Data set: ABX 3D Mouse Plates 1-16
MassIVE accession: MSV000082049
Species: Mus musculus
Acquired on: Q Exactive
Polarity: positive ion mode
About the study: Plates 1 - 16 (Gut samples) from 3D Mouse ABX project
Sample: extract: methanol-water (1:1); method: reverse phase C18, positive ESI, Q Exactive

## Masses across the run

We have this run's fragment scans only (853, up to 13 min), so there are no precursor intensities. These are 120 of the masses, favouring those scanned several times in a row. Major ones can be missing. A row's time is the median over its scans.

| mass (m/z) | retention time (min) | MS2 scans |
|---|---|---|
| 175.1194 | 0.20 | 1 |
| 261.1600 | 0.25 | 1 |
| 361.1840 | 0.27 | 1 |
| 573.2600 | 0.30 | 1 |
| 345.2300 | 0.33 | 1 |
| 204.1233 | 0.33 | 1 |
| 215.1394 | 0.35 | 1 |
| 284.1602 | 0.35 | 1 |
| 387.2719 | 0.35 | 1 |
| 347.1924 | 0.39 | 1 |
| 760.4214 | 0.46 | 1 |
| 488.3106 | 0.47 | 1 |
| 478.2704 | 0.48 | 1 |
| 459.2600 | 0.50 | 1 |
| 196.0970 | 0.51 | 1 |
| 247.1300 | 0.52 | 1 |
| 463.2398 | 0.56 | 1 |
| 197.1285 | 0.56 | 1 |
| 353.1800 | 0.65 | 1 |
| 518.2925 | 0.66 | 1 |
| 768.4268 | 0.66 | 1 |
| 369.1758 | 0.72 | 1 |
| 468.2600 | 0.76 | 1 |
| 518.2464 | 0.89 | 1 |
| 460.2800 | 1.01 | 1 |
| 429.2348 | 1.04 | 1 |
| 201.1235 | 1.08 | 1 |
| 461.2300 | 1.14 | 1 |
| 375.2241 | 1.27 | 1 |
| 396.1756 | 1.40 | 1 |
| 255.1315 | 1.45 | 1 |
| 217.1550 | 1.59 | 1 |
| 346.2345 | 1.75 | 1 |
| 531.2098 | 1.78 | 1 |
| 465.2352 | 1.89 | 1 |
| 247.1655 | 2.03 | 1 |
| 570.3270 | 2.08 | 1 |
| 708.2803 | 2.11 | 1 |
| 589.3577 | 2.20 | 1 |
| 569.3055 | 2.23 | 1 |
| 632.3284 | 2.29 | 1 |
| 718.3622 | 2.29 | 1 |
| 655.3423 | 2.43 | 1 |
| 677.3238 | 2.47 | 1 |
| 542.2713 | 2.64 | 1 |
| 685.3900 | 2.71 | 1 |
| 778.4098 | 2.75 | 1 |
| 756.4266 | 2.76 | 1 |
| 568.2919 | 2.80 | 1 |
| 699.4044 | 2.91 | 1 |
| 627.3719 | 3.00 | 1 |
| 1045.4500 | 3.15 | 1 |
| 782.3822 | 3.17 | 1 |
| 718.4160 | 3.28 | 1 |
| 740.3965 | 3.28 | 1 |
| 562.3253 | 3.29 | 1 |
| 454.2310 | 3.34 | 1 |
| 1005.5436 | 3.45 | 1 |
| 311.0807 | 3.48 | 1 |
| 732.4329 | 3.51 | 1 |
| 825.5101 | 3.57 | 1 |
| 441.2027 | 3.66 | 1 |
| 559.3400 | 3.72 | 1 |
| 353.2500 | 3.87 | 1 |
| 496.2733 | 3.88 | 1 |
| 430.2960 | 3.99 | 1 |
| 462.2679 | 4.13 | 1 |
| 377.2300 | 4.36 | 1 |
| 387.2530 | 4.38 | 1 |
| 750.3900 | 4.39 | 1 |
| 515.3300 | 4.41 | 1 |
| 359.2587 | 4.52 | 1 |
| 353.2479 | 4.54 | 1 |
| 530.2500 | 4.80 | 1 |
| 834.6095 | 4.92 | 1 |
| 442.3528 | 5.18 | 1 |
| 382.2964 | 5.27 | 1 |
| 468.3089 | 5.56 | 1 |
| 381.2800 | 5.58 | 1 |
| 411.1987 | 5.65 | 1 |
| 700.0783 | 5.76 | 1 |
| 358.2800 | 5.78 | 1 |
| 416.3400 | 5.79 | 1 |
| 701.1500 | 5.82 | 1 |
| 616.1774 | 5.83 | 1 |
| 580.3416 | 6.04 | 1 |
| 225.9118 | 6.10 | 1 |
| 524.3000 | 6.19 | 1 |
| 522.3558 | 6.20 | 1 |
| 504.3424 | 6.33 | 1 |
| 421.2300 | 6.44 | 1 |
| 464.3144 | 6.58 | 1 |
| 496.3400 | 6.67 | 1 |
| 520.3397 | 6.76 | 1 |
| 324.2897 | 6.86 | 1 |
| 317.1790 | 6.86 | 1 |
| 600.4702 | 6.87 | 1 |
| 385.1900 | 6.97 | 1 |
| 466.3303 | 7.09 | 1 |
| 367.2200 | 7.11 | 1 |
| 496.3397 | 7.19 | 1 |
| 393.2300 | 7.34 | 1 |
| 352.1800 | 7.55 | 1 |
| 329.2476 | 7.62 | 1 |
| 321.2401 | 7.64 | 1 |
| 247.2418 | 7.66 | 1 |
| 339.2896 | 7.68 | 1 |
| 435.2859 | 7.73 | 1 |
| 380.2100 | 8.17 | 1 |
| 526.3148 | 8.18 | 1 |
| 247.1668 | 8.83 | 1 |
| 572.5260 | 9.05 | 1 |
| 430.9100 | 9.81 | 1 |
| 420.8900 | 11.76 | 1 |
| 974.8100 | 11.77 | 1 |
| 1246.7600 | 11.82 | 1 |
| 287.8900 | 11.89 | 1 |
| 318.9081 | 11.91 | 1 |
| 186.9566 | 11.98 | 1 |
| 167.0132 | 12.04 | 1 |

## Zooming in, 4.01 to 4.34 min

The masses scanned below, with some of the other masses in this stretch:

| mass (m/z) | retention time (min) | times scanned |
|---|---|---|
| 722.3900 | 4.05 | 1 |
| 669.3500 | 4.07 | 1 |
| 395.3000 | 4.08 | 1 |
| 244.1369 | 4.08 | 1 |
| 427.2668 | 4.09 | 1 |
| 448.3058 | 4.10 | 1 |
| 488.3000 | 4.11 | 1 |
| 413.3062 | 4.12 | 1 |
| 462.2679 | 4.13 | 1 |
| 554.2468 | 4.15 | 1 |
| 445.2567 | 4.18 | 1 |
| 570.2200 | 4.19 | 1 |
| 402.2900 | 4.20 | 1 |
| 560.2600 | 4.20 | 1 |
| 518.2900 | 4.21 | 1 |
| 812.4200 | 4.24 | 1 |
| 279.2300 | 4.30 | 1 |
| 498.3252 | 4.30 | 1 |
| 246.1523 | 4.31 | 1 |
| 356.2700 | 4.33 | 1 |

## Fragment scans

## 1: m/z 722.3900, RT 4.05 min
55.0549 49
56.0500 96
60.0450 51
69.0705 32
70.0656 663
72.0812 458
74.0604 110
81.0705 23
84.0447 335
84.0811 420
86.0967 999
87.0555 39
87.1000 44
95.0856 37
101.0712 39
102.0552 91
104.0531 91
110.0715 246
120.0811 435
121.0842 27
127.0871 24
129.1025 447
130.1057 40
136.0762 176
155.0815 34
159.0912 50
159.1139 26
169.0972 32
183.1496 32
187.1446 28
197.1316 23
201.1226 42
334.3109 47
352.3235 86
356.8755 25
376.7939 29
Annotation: Low-mass fragments fit 136.0762 C8H10NO+, 129.1025 C6H13N2O+, 120.0811 C8H10N+, 110.0715 C5H8N3+, 102.0552 C4H8NO2+, 86.0967 C5H12N+, 84.0811 C5H10N+, 84.0447 C4H6NO+, 74.0604 C3H8NO+, 72.0812 C4H10N+, 70.0656 C4H8N+, 60.0450 C2H6NO+, 56.0500 C3H6N+.

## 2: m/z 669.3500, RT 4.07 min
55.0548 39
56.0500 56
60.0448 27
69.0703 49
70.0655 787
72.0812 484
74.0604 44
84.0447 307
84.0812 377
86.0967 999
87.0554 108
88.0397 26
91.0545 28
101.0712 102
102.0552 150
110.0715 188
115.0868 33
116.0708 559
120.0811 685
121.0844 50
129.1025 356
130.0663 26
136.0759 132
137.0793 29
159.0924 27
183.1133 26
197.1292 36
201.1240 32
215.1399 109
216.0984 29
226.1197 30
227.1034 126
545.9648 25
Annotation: Low-mass fragments fit 136.0759 C8H10NO+, 129.1025 C6H13N2O+, 120.0811 C8H10N+, 116.0708 C5H10NO2+, 110.0715 C5H8N3+, 102.0552 C4H8NO2+, 101.0712 C4H9N2O+, 87.0554 C3H7N2O+, 86.0967 C5H12N+, 84.0812 C5H10N+, 84.0447 C4H6NO+, 72.0812 C4H10N+, 70.0655 C4H8N+, 56.0500 C3H6N+.

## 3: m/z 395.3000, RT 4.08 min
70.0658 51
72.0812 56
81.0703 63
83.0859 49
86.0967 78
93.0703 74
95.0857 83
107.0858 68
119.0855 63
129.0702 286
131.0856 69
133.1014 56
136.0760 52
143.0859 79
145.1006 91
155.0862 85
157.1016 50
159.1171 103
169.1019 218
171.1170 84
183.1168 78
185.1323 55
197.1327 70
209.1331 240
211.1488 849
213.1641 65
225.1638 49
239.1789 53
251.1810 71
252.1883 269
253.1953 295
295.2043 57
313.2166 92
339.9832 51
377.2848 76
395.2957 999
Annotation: Low-mass fragments fit 171.1170 C13H15+, 169.1019 C13H13+, 159.1171 C12H15+, 157.1016 C12H13+, 155.0862 C12H11+, 143.0859 C11H11+, 136.0760 C8H10NO+, 133.1014 C10H13+, 131.0856 C10H11+, 129.0702 C10H9+, 119.0855 C9H11+, 107.0858 C8H11+, 95.0857 C7H11+, 93.0703 C7H9+, 86.0967 C5H12N+, 83.0859 C6H11+, 81.0703 C6H9+, 72.0812 C4H10N+, 70.0658 C4H8N+. Formula candidates: C20H43O7+ 0.16.

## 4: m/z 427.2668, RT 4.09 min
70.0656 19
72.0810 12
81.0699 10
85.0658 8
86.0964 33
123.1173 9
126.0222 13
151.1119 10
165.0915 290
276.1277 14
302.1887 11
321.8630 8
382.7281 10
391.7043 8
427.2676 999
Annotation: Low-mass fragments fit 86.0964 C5H12N+, 70.0656 C4H8N+.

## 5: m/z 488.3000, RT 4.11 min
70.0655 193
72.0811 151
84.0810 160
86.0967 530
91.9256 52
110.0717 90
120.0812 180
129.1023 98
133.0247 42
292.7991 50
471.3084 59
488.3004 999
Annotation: Best ion formula, uncertain: C28H42NO6+. Another ion of the same compound would help confirm this.
Fragment ions:
  70.0655: C4H8N+
  72.0811: C4H10N+
  84.0810: C5H10N+
  86.0967: C5H12N+
  120.0812: C8H10N+
  488.3004: C28H42NO6+ precursor

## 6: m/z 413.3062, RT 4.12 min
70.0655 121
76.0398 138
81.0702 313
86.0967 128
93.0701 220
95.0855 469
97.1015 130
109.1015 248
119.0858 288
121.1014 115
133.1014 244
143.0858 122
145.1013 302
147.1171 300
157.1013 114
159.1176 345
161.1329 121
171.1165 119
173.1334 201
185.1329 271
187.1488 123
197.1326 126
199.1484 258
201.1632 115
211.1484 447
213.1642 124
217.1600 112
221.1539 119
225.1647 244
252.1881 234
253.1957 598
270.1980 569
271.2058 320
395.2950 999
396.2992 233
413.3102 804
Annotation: Neutral losses: H2O to 395.2950. Low-mass fragments fit 173.1334 C13H17+, 171.1165 C13H15+, 161.1329 C12H17+, 159.1176 C12H15+, 157.1013 C12H13+, 147.1171 C11H15+, 145.1013 C11H13+, 143.0858 C11H11+, 133.1014 C10H13+, 121.1014 C9H13+, 119.0858 C9H11+, 109.1015 C8H13+, 97.1015 C7H13+, 95.0855 C7H11+, 93.0701 C7H9+, 86.0967 C5H12N+, 81.0702 C6H9+, 76.0398 C2H6NO2+, 70.0655 C4H8N+.

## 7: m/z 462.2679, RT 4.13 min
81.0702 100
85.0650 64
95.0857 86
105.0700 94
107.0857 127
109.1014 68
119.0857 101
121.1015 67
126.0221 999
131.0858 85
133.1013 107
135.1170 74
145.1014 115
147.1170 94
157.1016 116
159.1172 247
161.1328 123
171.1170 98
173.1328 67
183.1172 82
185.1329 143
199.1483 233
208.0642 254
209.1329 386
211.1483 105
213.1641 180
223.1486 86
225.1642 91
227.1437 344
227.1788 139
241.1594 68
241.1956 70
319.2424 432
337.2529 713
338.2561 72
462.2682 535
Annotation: Best ion formula, uncertain: C26H40NO4S+.
Fragment ions:
  81.0702: C6H9+
  85.0650: C5H9O+
  95.0857: C7H11+
  105.0700: C8H9+
  107.0857: C8H11+
  109.1014: C8H13+
  119.0857: C9H11+
  121.1015: C9H13+
  126.0221: C2H8NO3S+
  131.0858: C10H11+
  133.1013: C10H13+
  135.1170: C10H15+
  145.1014: C11H13+
  147.1170: C11H15+
  157.1016: C12H13+
  159.1172: C12H15+
  161.1328: C12H17+
  171.1170: C13H15+
  173.1328: C13H17+
  183.1172: C14H15+
  185.1329: C14H17+
  199.1483: C15H19+
  208.0642: C7H14NO4S+
  209.1329: C16H17+
  211.1483: C16H19+
  213.1641: C16H21+
  223.1486: C17H19+
  225.1642: C17H21+
  227.1437: C16H19O+
  227.1788: C17H23+
  241.1594: C17H21O+
  241.1956: C18H25+
  319.2424: C24H31+
  337.2529: C24H33O+
  462.2682: C26H40NO4S+ precursor

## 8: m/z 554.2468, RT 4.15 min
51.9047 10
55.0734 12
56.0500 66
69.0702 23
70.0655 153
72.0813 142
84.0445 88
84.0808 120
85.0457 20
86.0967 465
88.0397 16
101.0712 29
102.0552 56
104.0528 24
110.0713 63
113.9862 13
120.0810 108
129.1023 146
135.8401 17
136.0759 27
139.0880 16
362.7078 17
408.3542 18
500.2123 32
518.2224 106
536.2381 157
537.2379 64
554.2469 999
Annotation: Neutral losses: H2O to 536.2381. Low-mass fragments fit 136.0759 C8H10NO+, 129.1023 C6H13N2O+, 120.0810 C8H10N+, 110.0713 C5H8N3+, 102.0552 C4H8NO2+, 101.0712 C4H9N2O+, 86.0967 C5H12N+, 84.0808 C5H10N+, 84.0445 C4H6NO+, 72.0813 C4H10N+, 70.0655 C4H8N+, 56.0500 C3H6N+. Formula candidates: C27H37N3NaO8+ 0.36.

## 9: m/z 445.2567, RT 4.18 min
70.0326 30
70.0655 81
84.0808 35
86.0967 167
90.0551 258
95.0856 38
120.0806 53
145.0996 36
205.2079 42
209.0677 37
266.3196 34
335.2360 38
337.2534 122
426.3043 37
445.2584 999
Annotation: Low-mass fragments fit 120.0806 C8H10N+, 95.0856 C7H11+, 90.0551 C3H8NO2+, 86.0967 C5H12N+, 84.0808 C5H10N+, 70.0655 C4H8N+.

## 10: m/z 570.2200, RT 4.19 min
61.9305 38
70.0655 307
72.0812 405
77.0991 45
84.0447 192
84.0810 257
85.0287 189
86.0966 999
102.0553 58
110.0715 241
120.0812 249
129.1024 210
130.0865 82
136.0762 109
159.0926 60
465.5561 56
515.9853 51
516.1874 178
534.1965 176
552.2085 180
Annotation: Neutral losses: H2O to 552.2085, 3 H2O to 516.1874. Low-mass fragments fit 159.0926 C10H11N2+, 136.0762 C8H10NO+, 130.0865 C6H12NO2+, 129.1024 C6H13N2O+, 120.0812 C8H10N+, 110.0715 C5H8N3+, 102.0553 C4H8NO2+, 86.0966 C5H12N+, 85.0287 C4H5O2+, 84.0810 C5H10N+, 84.0447 C4H6NO+, 72.0812 C4H10N+, 70.0655 C4H8N+. Formula candidates: C27H32N5O9+ 0.27.

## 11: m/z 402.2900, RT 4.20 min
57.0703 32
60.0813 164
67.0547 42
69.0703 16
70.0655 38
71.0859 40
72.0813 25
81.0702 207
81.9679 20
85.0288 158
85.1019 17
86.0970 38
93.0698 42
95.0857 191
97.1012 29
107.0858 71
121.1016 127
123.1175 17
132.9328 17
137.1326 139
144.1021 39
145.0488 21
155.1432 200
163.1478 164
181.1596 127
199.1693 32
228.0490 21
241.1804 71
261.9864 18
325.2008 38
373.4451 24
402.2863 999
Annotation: Low-mass fragments fit 163.1478 C12H19+, 155.1432 C10H19O+, 144.1021 C7H14NO2+, 137.1326 C10H17+, 123.1175 C9H15+, 121.1016 C9H13+, 107.0858 C8H11+, 97.1012 C7H13+, 95.0857 C7H11+, 93.0698 C7H9+, 86.0970 C5H12N+, 85.1019 C6H13+, 85.0288 C4H5O2+, 81.0702 C6H9+, 72.0813 C4H10N+, 71.0859 C5H11+, 70.0655 C4H8N+, 69.0703 C5H9+, 67.0547 C5H7+, 60.0813 C3H10N+, 57.0703 C4H9+.

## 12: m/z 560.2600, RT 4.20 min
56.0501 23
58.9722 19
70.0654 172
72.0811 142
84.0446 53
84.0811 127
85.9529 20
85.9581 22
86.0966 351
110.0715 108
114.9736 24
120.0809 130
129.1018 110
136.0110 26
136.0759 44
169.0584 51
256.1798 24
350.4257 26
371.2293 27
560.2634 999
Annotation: Low-mass fragments fit 136.0759 C8H10NO+, 120.0809 C8H10N+, 110.0715 C5H8N3+, 86.0966 C5H12N+, 84.0811 C5H10N+, 84.0446 C4H6NO+, 72.0811 C4H10N+, 70.0654 C4H8N+, 56.0501 C3H6N+. Formula candidates: C28H38N3O9+ 0.15.

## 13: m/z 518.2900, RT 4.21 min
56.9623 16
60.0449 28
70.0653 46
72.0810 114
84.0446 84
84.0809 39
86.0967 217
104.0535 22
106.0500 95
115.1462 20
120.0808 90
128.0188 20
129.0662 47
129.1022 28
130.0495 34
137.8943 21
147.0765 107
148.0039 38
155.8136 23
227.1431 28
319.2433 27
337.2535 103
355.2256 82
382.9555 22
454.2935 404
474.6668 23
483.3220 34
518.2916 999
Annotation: Low-mass fragments fit 147.0765 C5H11N2O3+, 130.0495 C5H8NO3+, 129.1022 C6H13N2O+, 129.0662 C5H9N2O2+, 120.0808 C8H10N+, 106.0500 C3H8NO3+, 86.0967 C5H12N+, 84.0809 C5H10N+, 84.0446 C4H6NO+, 72.0810 C4H10N+, 70.0653 C4H8N+, 60.0449 C2H6NO+.

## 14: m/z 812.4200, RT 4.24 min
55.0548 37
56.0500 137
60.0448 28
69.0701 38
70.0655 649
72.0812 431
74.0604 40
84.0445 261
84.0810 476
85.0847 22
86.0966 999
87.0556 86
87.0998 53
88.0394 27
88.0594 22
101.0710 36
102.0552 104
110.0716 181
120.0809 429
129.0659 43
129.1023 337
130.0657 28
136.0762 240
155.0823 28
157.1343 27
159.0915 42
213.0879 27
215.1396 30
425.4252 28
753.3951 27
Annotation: Low-mass fragments fit 136.0762 C8H10NO+, 129.1023 C6H13N2O+, 120.0809 C8H10N+, 110.0716 C5H8N3+, 102.0552 C4H8NO2+, 87.0556 C3H7N2O+, 86.0966 C5H12N+, 84.0810 C5H10N+, 84.0445 C4H6NO+, 72.0812 C4H10N+, 70.0655 C4H8N+, 56.0500 C3H6N+.

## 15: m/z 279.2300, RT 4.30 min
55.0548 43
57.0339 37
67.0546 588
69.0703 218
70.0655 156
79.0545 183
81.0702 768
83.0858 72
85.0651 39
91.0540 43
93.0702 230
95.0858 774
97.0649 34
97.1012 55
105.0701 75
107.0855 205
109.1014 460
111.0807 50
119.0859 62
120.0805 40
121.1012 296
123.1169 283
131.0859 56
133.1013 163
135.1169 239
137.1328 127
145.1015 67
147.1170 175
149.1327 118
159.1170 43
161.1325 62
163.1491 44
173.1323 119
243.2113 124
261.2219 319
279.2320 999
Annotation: Low-mass fragments fit 161.1325 C12H17+, 135.1169 C10H15+, 133.1013 C10H13+, 123.1169 C9H15+, 121.1012 C9H13+, 107.0855 C8H11+, 97.1012 C7H13+, 91.0540 C7H7+, 85.0651 C5H9O+, 83.0858 C6H11+, 79.0545 C6H7+, 70.0655 C4H8N+, 69.0703 C5H9+, 67.0546 C5H7+, 55.0548 C4H7+.

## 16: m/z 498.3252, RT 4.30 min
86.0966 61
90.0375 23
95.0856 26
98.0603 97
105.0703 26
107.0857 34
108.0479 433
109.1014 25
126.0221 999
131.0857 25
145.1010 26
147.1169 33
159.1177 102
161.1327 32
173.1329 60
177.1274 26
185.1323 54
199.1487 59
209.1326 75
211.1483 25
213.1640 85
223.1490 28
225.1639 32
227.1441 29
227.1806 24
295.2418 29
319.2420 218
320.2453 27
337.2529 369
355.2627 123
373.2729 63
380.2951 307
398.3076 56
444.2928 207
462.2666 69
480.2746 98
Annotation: Tentatively CC(CCC(=O)NCCS(C)=O)C1CCC2C3C(O)CC4CC(O)CCC4(C)C3CC(O)C12C (C27H47NO5S, [M+H]+). Class: Steroids and steroid derivatives.
Fragment ions:
  86.0966: C5H12N+
  98.0603: C5H8NO+
  108.0479: C3H10NOS+
  126.0221: C2H8NO3S+
  159.1177: C12H15+
  173.1329: C13H17+
  185.1323: C14H17+
  199.1487: C15H19+
  209.1326: C16H17+
  213.1640: C16H21+
  319.2420: C24H31+
  337.2529: C24H33O+
  355.2627: C24H35O2+
  373.2729: C24H37O3+
  380.2951: C26H38NO+
  398.3076: C26H40NO2+
  444.2928: C27H42NO2S+ (loss of 3 H2O)
Candidates for C27H47NO5S [M+H]+, with the chance of each:
  CC(CCC(=O)NCCS(C)=O)C1CCC2C3C(O)CC4CC(O)CCC4(C)C3CC(O)C12C: 55%
  something else: 45%

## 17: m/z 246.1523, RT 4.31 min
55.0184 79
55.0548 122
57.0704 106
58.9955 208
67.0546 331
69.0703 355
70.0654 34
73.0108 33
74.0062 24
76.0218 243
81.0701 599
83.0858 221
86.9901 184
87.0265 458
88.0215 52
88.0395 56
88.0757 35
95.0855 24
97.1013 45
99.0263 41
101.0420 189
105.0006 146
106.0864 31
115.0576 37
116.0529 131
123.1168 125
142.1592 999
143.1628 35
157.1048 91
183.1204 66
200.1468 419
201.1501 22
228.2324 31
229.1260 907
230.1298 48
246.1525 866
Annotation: Likely 2-octyl-1,3-thiazolidine-4-carboxylic acid, CCCCCCCCC1NC(C(=O)O)CS1 (C12H23NO2S, [M+H]+). Class: Carboxylic acids and derivatives.
Fragment ions:
  55.0184: C3H3O+
  55.0548: C4H7+
  57.0704: C4H9+ from *CCCC
  58.9955: C2H3S+
  67.0546: C5H7+
  69.0703: C5H9+
  76.0218: C2H6NS+
  81.0701: C6H9+
  83.0858: C6H11+
  86.9901: C3H3OS+
  87.0265: C4H7S+
  88.0215: C3H6NS+
  88.0395: C3H6NO2+
  97.1013: C7H13+
  99.0263: C5H7S+
  101.0420: C5H9S+
  105.0006: C3H5O2S+
  116.0529: C5H10NS+
  123.1168: C9H15+
  142.1592: C9H20N+
  157.1048: C9H17S+ (loss of C3H7NO2)
  183.1204: C11H19S+ (loss of CH5NO2)
  200.1468: C11H22NS+ (loss of CH2O2)
  229.1260: C12H21O2S+ (loss of NH3)
  246.1525: C12H24NO2S+ precursor
Candidates for C12H23NO2S [M+H]+, with the chance of each:
  2-octyl-1,3-thiazolidine-4-carboxylic acid, CCCCCCCCC1NC(C(=O)O)CS1: 70%
  something else: 30%

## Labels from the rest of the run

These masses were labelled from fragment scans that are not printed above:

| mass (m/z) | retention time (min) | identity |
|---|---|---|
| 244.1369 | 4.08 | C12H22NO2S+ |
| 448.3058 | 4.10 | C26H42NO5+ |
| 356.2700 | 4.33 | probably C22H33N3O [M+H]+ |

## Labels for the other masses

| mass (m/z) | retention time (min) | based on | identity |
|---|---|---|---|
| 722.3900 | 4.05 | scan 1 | unknown |
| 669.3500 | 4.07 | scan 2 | unknown |
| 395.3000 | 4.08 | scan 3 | unknown |
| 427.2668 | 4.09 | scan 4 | unknown |
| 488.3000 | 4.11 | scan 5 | tentatively C28H42NO6+ |
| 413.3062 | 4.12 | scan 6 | unknown |
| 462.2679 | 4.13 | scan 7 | tentatively C26H40NO4S+ |
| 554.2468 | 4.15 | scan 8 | unknown |
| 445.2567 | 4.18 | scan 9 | unknown |
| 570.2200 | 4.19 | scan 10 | unknown |
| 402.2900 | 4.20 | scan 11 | unknown |
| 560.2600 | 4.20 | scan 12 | unknown |
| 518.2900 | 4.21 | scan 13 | unknown |
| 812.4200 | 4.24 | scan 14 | unknown |
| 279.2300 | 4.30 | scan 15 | unknown |
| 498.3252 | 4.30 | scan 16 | tentatively CC(CCC(=O)NCCS(C)=O)C1CCC2C3C(O)CC4CC(O)CCC4(C)C3CC(O)C12C, C27H47NO5S [M+H]+ |
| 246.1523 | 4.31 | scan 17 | likely 2-octyl-1,3-thiazolidine-4-carboxylic acid, C12H23NO2S [M+H]+ |